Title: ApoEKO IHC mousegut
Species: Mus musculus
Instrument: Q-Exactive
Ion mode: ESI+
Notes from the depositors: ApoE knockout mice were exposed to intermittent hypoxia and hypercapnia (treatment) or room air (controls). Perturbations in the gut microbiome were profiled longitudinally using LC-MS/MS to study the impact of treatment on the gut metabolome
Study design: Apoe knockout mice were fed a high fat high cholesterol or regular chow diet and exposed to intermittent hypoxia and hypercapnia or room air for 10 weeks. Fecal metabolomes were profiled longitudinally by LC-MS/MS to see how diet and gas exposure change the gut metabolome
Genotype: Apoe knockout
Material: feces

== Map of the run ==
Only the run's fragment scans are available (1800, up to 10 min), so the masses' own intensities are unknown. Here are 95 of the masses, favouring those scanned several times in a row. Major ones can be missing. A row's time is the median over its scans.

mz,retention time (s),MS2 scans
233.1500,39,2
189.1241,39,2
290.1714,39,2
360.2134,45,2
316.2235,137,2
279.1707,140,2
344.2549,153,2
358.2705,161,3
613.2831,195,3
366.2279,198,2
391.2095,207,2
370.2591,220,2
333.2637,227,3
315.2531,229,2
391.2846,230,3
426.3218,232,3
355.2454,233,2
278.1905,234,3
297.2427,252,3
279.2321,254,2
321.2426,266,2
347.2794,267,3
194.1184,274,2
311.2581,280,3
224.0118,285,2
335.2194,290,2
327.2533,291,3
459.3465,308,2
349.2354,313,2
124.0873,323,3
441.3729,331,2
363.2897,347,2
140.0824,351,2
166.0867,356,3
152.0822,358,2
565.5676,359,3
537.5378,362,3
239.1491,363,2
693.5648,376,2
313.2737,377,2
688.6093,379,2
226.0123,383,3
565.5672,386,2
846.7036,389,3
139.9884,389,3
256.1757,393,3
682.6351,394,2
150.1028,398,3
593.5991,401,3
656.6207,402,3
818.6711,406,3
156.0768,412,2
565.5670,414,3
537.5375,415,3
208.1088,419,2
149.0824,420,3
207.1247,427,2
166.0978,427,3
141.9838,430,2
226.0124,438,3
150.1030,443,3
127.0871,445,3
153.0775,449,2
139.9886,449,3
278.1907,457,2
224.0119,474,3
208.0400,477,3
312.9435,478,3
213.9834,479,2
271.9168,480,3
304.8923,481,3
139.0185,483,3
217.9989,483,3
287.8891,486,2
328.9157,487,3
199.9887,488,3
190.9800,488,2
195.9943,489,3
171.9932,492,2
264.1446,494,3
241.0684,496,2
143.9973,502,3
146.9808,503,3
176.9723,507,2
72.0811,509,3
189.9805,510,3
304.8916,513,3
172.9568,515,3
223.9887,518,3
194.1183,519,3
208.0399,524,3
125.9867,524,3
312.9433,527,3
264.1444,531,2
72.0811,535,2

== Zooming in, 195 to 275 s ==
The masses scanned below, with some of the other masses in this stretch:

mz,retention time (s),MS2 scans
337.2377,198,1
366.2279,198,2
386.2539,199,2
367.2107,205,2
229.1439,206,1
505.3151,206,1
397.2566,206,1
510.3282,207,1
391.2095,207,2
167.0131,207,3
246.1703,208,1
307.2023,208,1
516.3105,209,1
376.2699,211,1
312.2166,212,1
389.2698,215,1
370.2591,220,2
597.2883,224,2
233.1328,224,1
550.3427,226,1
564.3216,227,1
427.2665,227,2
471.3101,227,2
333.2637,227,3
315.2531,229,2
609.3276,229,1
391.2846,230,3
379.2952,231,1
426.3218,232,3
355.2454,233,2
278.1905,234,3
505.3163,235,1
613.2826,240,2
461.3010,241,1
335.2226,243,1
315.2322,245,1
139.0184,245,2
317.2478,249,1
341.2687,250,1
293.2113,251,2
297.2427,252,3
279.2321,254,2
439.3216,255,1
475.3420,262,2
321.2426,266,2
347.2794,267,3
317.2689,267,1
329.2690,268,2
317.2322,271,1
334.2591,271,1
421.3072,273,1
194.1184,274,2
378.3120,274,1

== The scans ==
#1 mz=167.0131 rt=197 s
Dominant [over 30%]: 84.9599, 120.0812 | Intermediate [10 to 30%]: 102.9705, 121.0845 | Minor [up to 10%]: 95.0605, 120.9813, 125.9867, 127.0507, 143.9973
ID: Reads as calcium adduct ion (CaC5H7N2O2+). This scan alone may not settle the call.

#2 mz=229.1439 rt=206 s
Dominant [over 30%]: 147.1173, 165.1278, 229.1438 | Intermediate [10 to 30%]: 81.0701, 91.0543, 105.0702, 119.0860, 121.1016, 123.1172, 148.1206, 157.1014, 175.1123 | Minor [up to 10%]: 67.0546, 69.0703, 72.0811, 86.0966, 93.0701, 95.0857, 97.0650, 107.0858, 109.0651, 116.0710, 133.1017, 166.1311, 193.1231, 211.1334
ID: C12H20O4, [M+H]+: FA 12:2;O2 or an isomer (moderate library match). Only the carbons, unsaturation and extra oxygens of the chain are known. Class: fatty acid.
Peaks:
  67.0546 = C5H7+
  69.0703 = C5H9+
  81.0701 = C6H9+
  91.0543 = C7H7+
  93.0701 = C7H9+
  95.0857 = C7H11+
  97.0650 = C6H9O+
  105.0702 = C8H9+
  107.0858 = C8H11+
  109.0651 = C7H9O+
  119.0860 = C9H11+
  121.1016 = C9H13+
  123.1172 = C9H15+
  133.1017 = C10H13+
  147.1173 = C11H15+
  157.1014 = C12H13+
  165.1278 = C11H17O+ (CH2O2 + H2O lost)
  175.1123 = C12H15O+ (3 H2O lost)
  193.1231 = C12H17O2+ (2 H2O lost)
  229.1438 = C12H21O4+ precursor

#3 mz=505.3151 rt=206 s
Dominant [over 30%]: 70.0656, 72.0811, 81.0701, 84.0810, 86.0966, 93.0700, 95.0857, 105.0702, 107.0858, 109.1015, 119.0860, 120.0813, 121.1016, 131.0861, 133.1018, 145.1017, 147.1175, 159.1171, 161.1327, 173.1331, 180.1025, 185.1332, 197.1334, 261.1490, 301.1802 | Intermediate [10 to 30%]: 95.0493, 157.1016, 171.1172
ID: By mass alone: 173.1331 C13H17+, 171.1172 C13H15+, 161.1327 C12H17+, 159.1171 C12H15+, 157.1016 C12H13+, 147.1175 C11H15+, 145.1017 C11H13+, 133.1018 C10H13+, 131.0861 C10H11+, 121.1016 C9H13+, 120.0813 C8H10N+, 119.0860 C9H11+, 109.1015 C8H13+, 107.0858 C8H11+, 105.0702 C8H9+, 95.0857 C7H11+, 95.0493 C6H7O+, 93.0700 C7H9+, 86.0966 C5H12N+, 84.0810 C5H10N+, 81.0701 C6H9+, 72.0811 C4H10N+, 70.0656 C4H8N+. Possible markers: 120.0813 (phenylalanine immonium), 86.0966 (leucine or isoleucine immonium), 84.0810 (lysine or pipecolate immonium). No confident formula. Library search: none.

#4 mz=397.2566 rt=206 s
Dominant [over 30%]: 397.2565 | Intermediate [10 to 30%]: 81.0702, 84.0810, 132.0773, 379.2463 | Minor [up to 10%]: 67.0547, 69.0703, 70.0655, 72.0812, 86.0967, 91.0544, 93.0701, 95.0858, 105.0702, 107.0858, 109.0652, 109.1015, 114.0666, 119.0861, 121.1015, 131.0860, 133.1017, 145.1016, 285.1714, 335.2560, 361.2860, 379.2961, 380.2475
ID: Formula only (level 4): C18H32N6O4, [M+H]+.
Peaks:
  67.0547 = C5H7+
  69.0703 = C5H9+
  70.0655 = C4H8N+
  72.0812 = C4H10N+
  81.0702 = C6H9+
  84.0810 = C5H10N+
  86.0967 = C5H12N+
  91.0544 = C7H7+
  93.0701 = C7H9+
  95.0858 = C7H11+
  105.0702 = C8H9+
  107.0858 = C8H11+
  109.0652 = C7H9O+
  109.1015 = C8H13+
  114.0666 = C4H8N3O+
  119.0861 = C9H11+
  121.1015 = C9H13+
  131.0860 = C10H11+
  132.0773 = C4H10N3O2+
  133.1017 = C10H13+
  145.1016 = C11H13+
  285.1714 = C16H21N4O+
  335.2560 = C17H31N6O+ (CH2O3 lost)
  379.2463 = C18H31N6O3+ (H2O lost)
  397.2565 = C18H33N6O4+ precursor

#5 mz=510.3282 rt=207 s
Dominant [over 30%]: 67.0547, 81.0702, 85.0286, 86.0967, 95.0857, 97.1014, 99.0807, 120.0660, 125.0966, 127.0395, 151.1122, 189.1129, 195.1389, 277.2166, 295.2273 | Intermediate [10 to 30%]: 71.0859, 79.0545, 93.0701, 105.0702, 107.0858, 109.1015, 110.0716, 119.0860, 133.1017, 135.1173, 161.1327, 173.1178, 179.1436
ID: Composition C24H48NO10+; not identified further.
Peaks:
  67.0547 = C5H7+
  71.0859 = C5H11+
  79.0545 = C6H7+
  81.0702 = C6H9+
  85.0286 = C4H5O2+
  93.0701 = C7H9+
  95.0857 = C7H11+
  97.1014 = C7H13+
  99.0807 = C6H11O+
  105.0702 = C8H9+
  107.0858 = C8H11+
  109.1015 = C8H13+
  119.0860 = C9H11+
  125.0966 = C8H13O+
  127.0395 = C6H7O3+
  133.1017 = C10H13+
  135.1173 = C10H15+
  151.1122 = C10H15O+
  161.1327 = C12H17+
  173.1178 = C9H17O3+
  179.1436 = C12H19O+
  189.1129 = C9H17O4+
  195.1389 = C12H19O2+
  277.2166 = C18H29O2+

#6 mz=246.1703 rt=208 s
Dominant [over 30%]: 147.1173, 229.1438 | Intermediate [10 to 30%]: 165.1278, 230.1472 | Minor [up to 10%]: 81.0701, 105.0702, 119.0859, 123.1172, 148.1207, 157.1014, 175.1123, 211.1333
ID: Appears at about the same time as scan 2, and the two masses fit one molecule, C12H20O4, as [M+H]+ there and [M+NH4]+ here. The ion is then C12H24NO4+.
Peaks:
  81.0701 = C6H9+
  105.0702 = C8H9+
  119.0859 = C9H11+
  123.1172 = C9H15+
  147.1173 = C11H15+
  157.1014 = C12H13+
  165.1278 = C11H17O+
  175.1123 = C12H15O+
  211.1333 = C12H19O3+ (H2O + NH3 lost)
  229.1438 = C12H21O4+ (NH3 lost)

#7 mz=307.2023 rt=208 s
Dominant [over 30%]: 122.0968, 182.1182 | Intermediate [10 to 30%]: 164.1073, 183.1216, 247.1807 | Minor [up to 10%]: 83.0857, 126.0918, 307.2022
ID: Best ion formula, uncertain: C17H27N2O3+.
Peaks:
  83.0857 = C6H11+
  122.0968 = C8H12N+
  126.0918 = C7H12NO+
  164.1073 = C10H14NO+
  182.1182 = C10H16NO2+
  247.1807 = C15H23N2O+ (C2H4O2 lost)
  307.2022 = C17H27N2O3+ precursor

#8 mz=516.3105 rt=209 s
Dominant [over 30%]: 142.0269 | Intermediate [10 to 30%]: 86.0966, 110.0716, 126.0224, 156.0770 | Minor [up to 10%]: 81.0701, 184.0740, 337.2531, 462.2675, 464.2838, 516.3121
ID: By mass alone: 156.0770 C6H10N3O2+, 110.0716 C5H8N3+, 86.0966 C5H12N+. Possible markers: 110.0716 (histidine immonium). Tentative formulas, best first: C25H46N3O6S+, score 0.48. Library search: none.

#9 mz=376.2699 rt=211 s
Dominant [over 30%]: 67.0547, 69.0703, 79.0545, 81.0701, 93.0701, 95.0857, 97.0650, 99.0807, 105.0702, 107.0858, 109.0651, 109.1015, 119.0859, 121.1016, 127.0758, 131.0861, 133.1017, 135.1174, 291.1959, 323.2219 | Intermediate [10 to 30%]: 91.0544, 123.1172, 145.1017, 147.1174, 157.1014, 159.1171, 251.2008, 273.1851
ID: Likely formula C19H34O6 ([M+NH4]+, ion C19H38NO6+).
Peaks:
  67.0547 = C5H7+
  69.0703 = C5H9+
  79.0545 = C6H7+
  81.0701 = C6H9+
  91.0544 = C7H7+
  93.0701 = C7H9+
  95.0857 = C7H11+
  97.0650 = C6H9O+
  99.0807 = C6H11O+
  105.0702 = C8H9+
  107.0858 = C8H11+
  109.0651 = C7H9O+
  109.1015 = C8H13+
  119.0859 = C9H11+
  121.1016 = C9H13+
  123.1172 = C9H15+
  127.0758 = C7H11O2+
  131.0861 = C10H11+
  133.1017 = C10H13+
  135.1174 = C10H15+
  145.1017 = C11H13+
  147.1174 = C11H15+
  157.1014 = C12H13+
  159.1171 = C12H15+
  251.2008 = C16H27O2+
  273.1851 = C18H25O2+
  291.1959 = C18H27O3+
  323.2219 = C19H31O4+ (2 H2O + NH3 lost)

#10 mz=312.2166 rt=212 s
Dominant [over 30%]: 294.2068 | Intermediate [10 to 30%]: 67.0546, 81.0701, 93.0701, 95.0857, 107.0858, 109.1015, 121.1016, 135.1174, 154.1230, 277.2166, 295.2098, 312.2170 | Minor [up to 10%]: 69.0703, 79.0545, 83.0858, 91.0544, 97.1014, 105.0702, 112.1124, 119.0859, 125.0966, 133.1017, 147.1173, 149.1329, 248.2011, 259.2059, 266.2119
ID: Best ion formula, uncertain: C17H30NO4+.
Peaks:
  67.0546 = C5H7+
  69.0703 = C5H9+
  79.0545 = C6H7+
  81.0701 = C6H9+
  83.0858 = C6H11+
  91.0544 = C7H7+
  93.0701 = C7H9+
  95.0857 = C7H11+
  97.1014 = C7H13+
  105.0702 = C8H9+
  107.0858 = C8H11+
  109.1015 = C8H13+
  112.1124 = C7H14N+
  119.0859 = C9H11+
  121.1016 = C9H13+
  125.0966 = C8H13O+
  133.1017 = C10H13+
  135.1174 = C10H15+
  147.1173 = C11H15+
  149.1329 = C11H17+
  154.1230 = C9H16NO+
  248.2011 = C16H26NO+ (CH2O2 + H2O lost)
  266.2119 = C16H28NO2+ (CH2O2 lost)
  294.2068 = C17H28NO3+ (H2O lost)
  312.2170 = C17H30NO4+ precursor

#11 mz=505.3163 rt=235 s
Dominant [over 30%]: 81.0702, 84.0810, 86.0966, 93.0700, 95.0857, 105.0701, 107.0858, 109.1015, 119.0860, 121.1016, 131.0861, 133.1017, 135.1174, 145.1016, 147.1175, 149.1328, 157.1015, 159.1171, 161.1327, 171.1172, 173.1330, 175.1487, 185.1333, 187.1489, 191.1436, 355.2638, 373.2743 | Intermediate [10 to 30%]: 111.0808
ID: Losses from the precursor: C5H8O4 to 373.2743. By mass alone: 173.1330 C13H17+, 171.1172 C13H15+, 161.1327 C12H17+, 159.1171 C12H15+, 157.1015 C12H13+, 149.1328 C11H17+, 147.1175 C11H15+, 145.1016 C11H13+, 135.1174 C10H15+, 133.1017 C10H13+, 131.0861 C10H11+, 121.1016 C9H13+, 119.0860 C9H11+, 111.0808 C7H11O+, 109.1015 C8H13+, 107.0858 C8H11+, 105.0701 C8H9+, 95.0857 C7H11+, 93.0700 C7H9+, 86.0966 C5H12N+, 84.0810 C5H10N+, 81.0702 C6H9+. Possible markers: 86.0966 (leucine or isoleucine immonium), 84.0810 (lysine or pipecolate immonium). No confident formula. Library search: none.

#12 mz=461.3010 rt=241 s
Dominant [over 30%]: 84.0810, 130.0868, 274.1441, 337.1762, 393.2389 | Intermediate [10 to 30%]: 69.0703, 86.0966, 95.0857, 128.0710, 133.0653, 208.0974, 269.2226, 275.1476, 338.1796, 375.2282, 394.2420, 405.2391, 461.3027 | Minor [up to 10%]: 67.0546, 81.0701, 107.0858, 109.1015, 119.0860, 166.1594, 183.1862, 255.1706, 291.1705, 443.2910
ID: Likely formula C26H40N2O5 ([M+H]+, ion C26H41N2O5+).
Peaks:
  67.0546 = C5H7+
  69.0703 = C5H9+
  81.0701 = C6H9+
  84.0810 = C5H10N+
  86.0966 = C5H12N+
  95.0857 = C7H11+
  107.0858 = C8H11+
  109.1015 = C8H13+
  119.0860 = C9H11+
  128.0710 = C6H10NO2+
  130.0868 = C6H12NO2+
  133.0653 = C9H9O+
  166.1594 = C11H20N+
  183.1862 = C11H23N2+
  208.0974 = C11H14NO3+
  255.1706 = C13H23N2O3+
  269.2226 = C15H29N2O2+
  274.1441 = C16H20NO3+
  291.1705 = C16H23N2O3+
  337.1762 = C17H25N2O5+
  375.2282 = C21H31N2O4+ (C5H10O lost)
  393.2389 = C21H33N2O5+ (C5H8 lost)
  405.2391 = C22H33N2O5+ (C4H8 lost)
  443.2910 = C26H39N2O4+ (H2O lost)
  461.3027 = C26H41N2O5+ precursor

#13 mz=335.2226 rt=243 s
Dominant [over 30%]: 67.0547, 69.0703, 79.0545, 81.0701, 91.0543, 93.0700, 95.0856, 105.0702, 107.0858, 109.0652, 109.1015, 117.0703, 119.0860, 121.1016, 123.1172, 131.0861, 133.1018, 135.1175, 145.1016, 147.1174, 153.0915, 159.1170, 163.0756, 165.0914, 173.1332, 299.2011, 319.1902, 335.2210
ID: Likely formula C20H30O4 ([M+H]+, ion C20H31O4+).
Peaks:
  67.0547 = C5H7+
  69.0703 = C5H9+
  79.0545 = C6H7+
  81.0701 = C6H9+
  91.0543 = C7H7+
  93.0700 = C7H9+
  95.0856 = C7H11+
  105.0702 = C8H9+
  107.0858 = C8H11+
  109.0652 = C7H9O+
  109.1015 = C8H13+
  117.0703 = C9H9+
  119.0860 = C9H11+
  121.1016 = C9H13+
  123.1172 = C9H15+
  131.0861 = C10H11+
  133.1018 = C10H13+
  135.1175 = C10H15+
  145.1016 = C11H13+
  147.1174 = C11H15+
  153.0915 = C9H13O2+
  159.1170 = C12H15+
  163.0756 = C10H11O2+
  165.0914 = C10H13O2+
  173.1332 = C13H17+
  299.2011 = C20H27O2+ (2 H2O lost)
  319.1902 = C19H27O4+ (CH4 lost)
  335.2210 = C20H31O4+ precursor

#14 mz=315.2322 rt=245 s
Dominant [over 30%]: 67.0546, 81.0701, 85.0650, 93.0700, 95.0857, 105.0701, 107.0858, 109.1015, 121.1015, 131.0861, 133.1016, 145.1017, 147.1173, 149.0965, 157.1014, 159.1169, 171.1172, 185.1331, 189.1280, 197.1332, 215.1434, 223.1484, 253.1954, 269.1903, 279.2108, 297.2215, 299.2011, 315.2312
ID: Composition C21H31O2+; not identified further.
Peaks:
  67.0546 = C5H7+
  81.0701 = C6H9+
  85.0650 = C5H9O+
  93.0700 = C7H9+
  95.0857 = C7H11+
  105.0701 = C8H9+
  107.0858 = C8H11+
  109.1015 = C8H13+
  121.1015 = C9H13+
  131.0861 = C10H11+
  133.1016 = C10H13+
  145.1017 = C11H13+
  147.1173 = C11H15+
  149.0965 = C10H13O+
  157.1014 = C12H13+
  159.1169 = C12H15+
  171.1172 = C13H15+
  185.1331 = C14H17+
  189.1280 = C13H17O+
  197.1332 = C15H17+
  215.1434 = C15H19O+
  253.1954 = C19H25+ (C2H6O2 lost)
  269.1903 = C19H25O+ (C2H6O lost)
  279.2108 = C21H27+ (2 H2O lost)
  297.2215 = C21H29O+ (H2O lost)
  299.2011 = C20H27O2+ (CH4 lost)
  315.2312 = C21H31O2+ precursor
Possible structures for C21H30O2 [M+H]+ (probability):
  7-Dehydropregnenolone, CC(=O)C1CCC2C3=CC=C4CC(O)CCC4(C)C3CCC12C: 35%
  none of these: 65%

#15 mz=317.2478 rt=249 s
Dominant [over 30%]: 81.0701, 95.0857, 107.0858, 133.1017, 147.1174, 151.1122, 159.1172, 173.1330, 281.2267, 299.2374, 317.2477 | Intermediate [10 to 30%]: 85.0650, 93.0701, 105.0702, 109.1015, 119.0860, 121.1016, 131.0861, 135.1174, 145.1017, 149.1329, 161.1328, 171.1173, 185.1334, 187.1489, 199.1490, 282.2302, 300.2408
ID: Tentative: pregnenolone (C21H32O2, [M+H]+), CC(=O)C1CCC2C3CC=C4CC(O)CCC4(C)C3CCC12C, or a close isomer. Class: Lipids and lipid-like molecules / Steroids and steroid derivatives.
Peaks:
  81.0701 = C6H9+
  85.0650 = C5H9O+
  93.0701 = C7H9+
  95.0857 = C7H11+
  105.0702 = C8H9+
  107.0858 = C8H11+
  109.1015 = C8H13+
  119.0860 = C9H11+
  121.1016 = C9H13+
  131.0861 = C10H11+
  133.1017 = C10H13+
  135.1174 = C10H15+
  145.1017 = C11H13+
  147.1174 = C11H15+
  149.1329 = C11H17+
  151.1122 = C10H15O+
  159.1172 = C12H15+
  161.1328 = C12H17+
  171.1173 = C13H15+
  173.1330 = C13H17+
  185.1334 = C14H17+
  187.1489 = C14H19+
  199.1490 = C15H19+
  281.2267 = C21H29+ (2 H2O lost)
  299.2374 = C21H31O+ (H2O lost)
  317.2477 = C21H33O2+ precursor

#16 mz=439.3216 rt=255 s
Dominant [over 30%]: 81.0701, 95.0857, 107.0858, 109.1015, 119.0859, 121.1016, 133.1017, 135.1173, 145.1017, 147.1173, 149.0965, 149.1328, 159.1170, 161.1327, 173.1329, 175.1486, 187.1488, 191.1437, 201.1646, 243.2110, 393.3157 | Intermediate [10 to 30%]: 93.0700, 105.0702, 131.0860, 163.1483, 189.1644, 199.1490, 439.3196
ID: Losses from the precursor: CH2O2 to 393.3157. By mass alone: 173.1329 C13H17+, 163.1483 C12H19+, 161.1327 C12H17+, 159.1170 C12H15+, 149.1328 C11H17+, 149.0965 C10H13O+, 147.1173 C11H15+, 145.1017 C11H13+, 135.1173 C10H15+, 133.1017 C10H13+, 131.0860 C10H11+, 121.1016 C9H13+, 119.0859 C9H11+, 109.1015 C8H13+, 107.0858 C8H11+, 105.0702 C8H9+, 95.0857 C7H11+, 93.0700 C7H9+, 81.0701 C6H9+. No confident formula. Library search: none.

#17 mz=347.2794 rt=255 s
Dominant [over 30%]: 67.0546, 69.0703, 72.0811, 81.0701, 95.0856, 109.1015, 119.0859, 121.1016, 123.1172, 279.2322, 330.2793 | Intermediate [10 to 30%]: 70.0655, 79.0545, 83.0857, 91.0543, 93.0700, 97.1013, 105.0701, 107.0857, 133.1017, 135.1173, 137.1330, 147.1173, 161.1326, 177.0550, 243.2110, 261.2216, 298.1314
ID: By mass alone: 147.1173 C11H15+, 137.1330 C10H17+, 135.1173 C10H15+, 133.1017 C10H13+, 123.1172 C9H15+, 121.1016 C9H13+, 119.0859 C9H11+, 109.1015 C8H13+, 107.0857 C8H11+, 105.0701 C8H9+, 97.1013 C7H13+, 95.0856 C7H11+, 93.0700 C7H9+, 91.0543 C7H7+, 83.0857 C6H11+, 81.0701 C6H9+, 79.0545 C6H7+, 72.0811 C4H10N+, 70.0655 C4H8N+, 69.0703 C5H9+, 67.0546 C5H7+. Possible markers: 91.0543 (benzyl or tropylium), 70.0655 (proline immonium). No confident formula. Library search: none.

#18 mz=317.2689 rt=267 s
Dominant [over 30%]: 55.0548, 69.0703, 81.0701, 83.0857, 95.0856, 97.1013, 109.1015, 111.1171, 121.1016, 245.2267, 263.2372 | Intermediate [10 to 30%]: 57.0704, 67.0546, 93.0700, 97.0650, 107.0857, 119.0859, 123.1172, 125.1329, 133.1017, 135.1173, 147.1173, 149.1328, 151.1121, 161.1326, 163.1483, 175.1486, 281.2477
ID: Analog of 8-hydroxy-8-(3-octyloxiran-2-yl)octanoic acid (CCCCCCCCC1OC1C(O)CCCCCCC(=O)O); mass difference +2.0157, +H2. That gives C18H36O4 ([M+H]+). Treat the relationship as a lead only.
Peaks:
  81.0701 = C6H9+
  83.0857 = C6H11+
  93.0700 = C7H9+
  95.0856 = C7H11+
  97.0650 = C6H9O+
  97.1013 = C7H13+
  107.0857 = C8H11+
  109.1015 = C8H13+
  111.1171 = C8H15+
  119.0859 = C9H11+
  121.1016 = C9H13+
  123.1172 = C9H15+
  125.1329 = C9H17+
  133.1017 = C10H13+
  135.1173 = C10H15+
  147.1173 = C11H15+
  149.1328 = C11H17+
  151.1121 = C10H15O+
  161.1326 = C12H17+
  163.1483 = C12H19+
  245.2267 = C18H29+
  263.2372 = C18H31O+ (3 H2O lost)
  281.2477 = C18H33O2+ (2 H2O lost)

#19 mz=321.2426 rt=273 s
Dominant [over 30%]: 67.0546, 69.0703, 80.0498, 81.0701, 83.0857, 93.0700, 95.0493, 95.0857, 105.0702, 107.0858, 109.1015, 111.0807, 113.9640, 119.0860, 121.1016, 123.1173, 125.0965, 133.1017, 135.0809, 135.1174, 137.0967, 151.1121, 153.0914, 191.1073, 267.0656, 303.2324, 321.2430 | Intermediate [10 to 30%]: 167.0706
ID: Composition C20H33O3+; not identified further.
Peaks:
  67.0546 = C5H7+
  69.0703 = C5H9+
  81.0701 = C6H9+
  83.0857 = C6H11+
  93.0700 = C7H9+
  95.0493 = C6H7O+
  95.0857 = C7H11+
  105.0702 = C8H9+
  107.0858 = C8H11+
  109.1015 = C8H13+
  111.0807 = C7H11O+
  119.0860 = C9H11+
  121.1016 = C9H13+
  123.1173 = C9H15+
  125.0965 = C8H13O+
  133.1017 = C10H13+
  135.0809 = C9H11O+
  135.1174 = C10H15+
  137.0967 = C9H13O+
  151.1121 = C10H15O+
  153.0914 = C9H13O2+
  167.0706 = C9H11O3+
  191.1073 = C12H15O2+
  303.2324 = C20H31O2+ (H2O lost)
  321.2430 = C20H33O3+ precursor

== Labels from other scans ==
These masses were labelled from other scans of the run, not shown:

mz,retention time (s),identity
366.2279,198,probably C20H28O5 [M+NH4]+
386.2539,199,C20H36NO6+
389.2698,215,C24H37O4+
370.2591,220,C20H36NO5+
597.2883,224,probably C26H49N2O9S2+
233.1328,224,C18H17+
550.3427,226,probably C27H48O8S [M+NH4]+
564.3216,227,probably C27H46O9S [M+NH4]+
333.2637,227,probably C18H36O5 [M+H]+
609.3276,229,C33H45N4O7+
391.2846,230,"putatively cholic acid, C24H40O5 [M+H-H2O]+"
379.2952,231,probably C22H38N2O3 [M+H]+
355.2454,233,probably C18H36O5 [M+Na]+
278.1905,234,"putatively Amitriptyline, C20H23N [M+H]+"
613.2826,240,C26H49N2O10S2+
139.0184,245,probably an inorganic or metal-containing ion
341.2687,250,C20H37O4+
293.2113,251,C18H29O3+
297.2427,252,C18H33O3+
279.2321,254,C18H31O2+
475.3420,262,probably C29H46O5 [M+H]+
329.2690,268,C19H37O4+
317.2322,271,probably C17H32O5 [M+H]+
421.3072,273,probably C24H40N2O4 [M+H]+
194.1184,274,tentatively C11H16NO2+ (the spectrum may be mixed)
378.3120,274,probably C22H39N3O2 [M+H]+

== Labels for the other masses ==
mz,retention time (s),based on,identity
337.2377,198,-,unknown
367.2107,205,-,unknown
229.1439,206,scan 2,"tentatively FA 12:2;O2 or an isomer, C12H20O4 [M+H]+"
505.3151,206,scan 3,unknown
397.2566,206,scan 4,probably C18H32N6O4 [M+H]+
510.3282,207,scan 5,C24H48NO10+
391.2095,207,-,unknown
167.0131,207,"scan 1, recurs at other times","probably a calcium adduct ion (perhaps background, or a peak's tail)"
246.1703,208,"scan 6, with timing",probably [M+NH4]+ of the molecule that gives 229.1439 (tentatively FA 12:2;O2 or an isomer)
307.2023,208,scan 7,tentatively C17H27N2O3+
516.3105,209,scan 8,unknown
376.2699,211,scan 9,probably C19H34O6 [M+NH4]+
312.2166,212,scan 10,tentatively C17H30NO4+
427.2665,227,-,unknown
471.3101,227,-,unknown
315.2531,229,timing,probably [M+H-H2O]+ of the molecule that gives 333.2637 (C18H36O5)
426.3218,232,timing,probably [M+NH4]+ of the molecule that gives 391.2846 (putatively cholic acid)
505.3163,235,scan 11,unknown
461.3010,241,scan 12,probably C26H40N2O5 [M+H]+
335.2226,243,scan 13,probably C20H30O4 [M+H]+
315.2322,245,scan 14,C21H31O2+
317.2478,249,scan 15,"tentatively pregnenolone or an isomer, C21H32O2 [M+H]+"
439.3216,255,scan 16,unknown
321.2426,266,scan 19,C20H33O3+
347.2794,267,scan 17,unknown
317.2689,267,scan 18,probably C18H36O4 [M+H]+
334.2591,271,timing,probably [M+NH4]+ of the molecule that gives 317.2322 (C17H32O5)

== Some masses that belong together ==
- At 206 s, 2 masses probably come from one molecule, tentatively FA 12:2;O2 or an isomer (C12H20O4): 229.1439 [M+H]+ and 246.1703 [M+NH4]+.
- At 227 s, 2 masses probably come from one molecule, C18H36O5: 333.2637 [M+H]+ and 315.2531 [M+H-H2O]+.
- At 230 s, 2 masses probably come from one molecule, putatively cholic acid (C24H40O5): 391.2846 [M+H-H2O]+ and 426.3218 [M+NH4]+.
- At 271 s, 2 masses probably come from one molecule, C17H32O5: 317.2322 [M+H]+ and 334.2591 [M+NH4]+.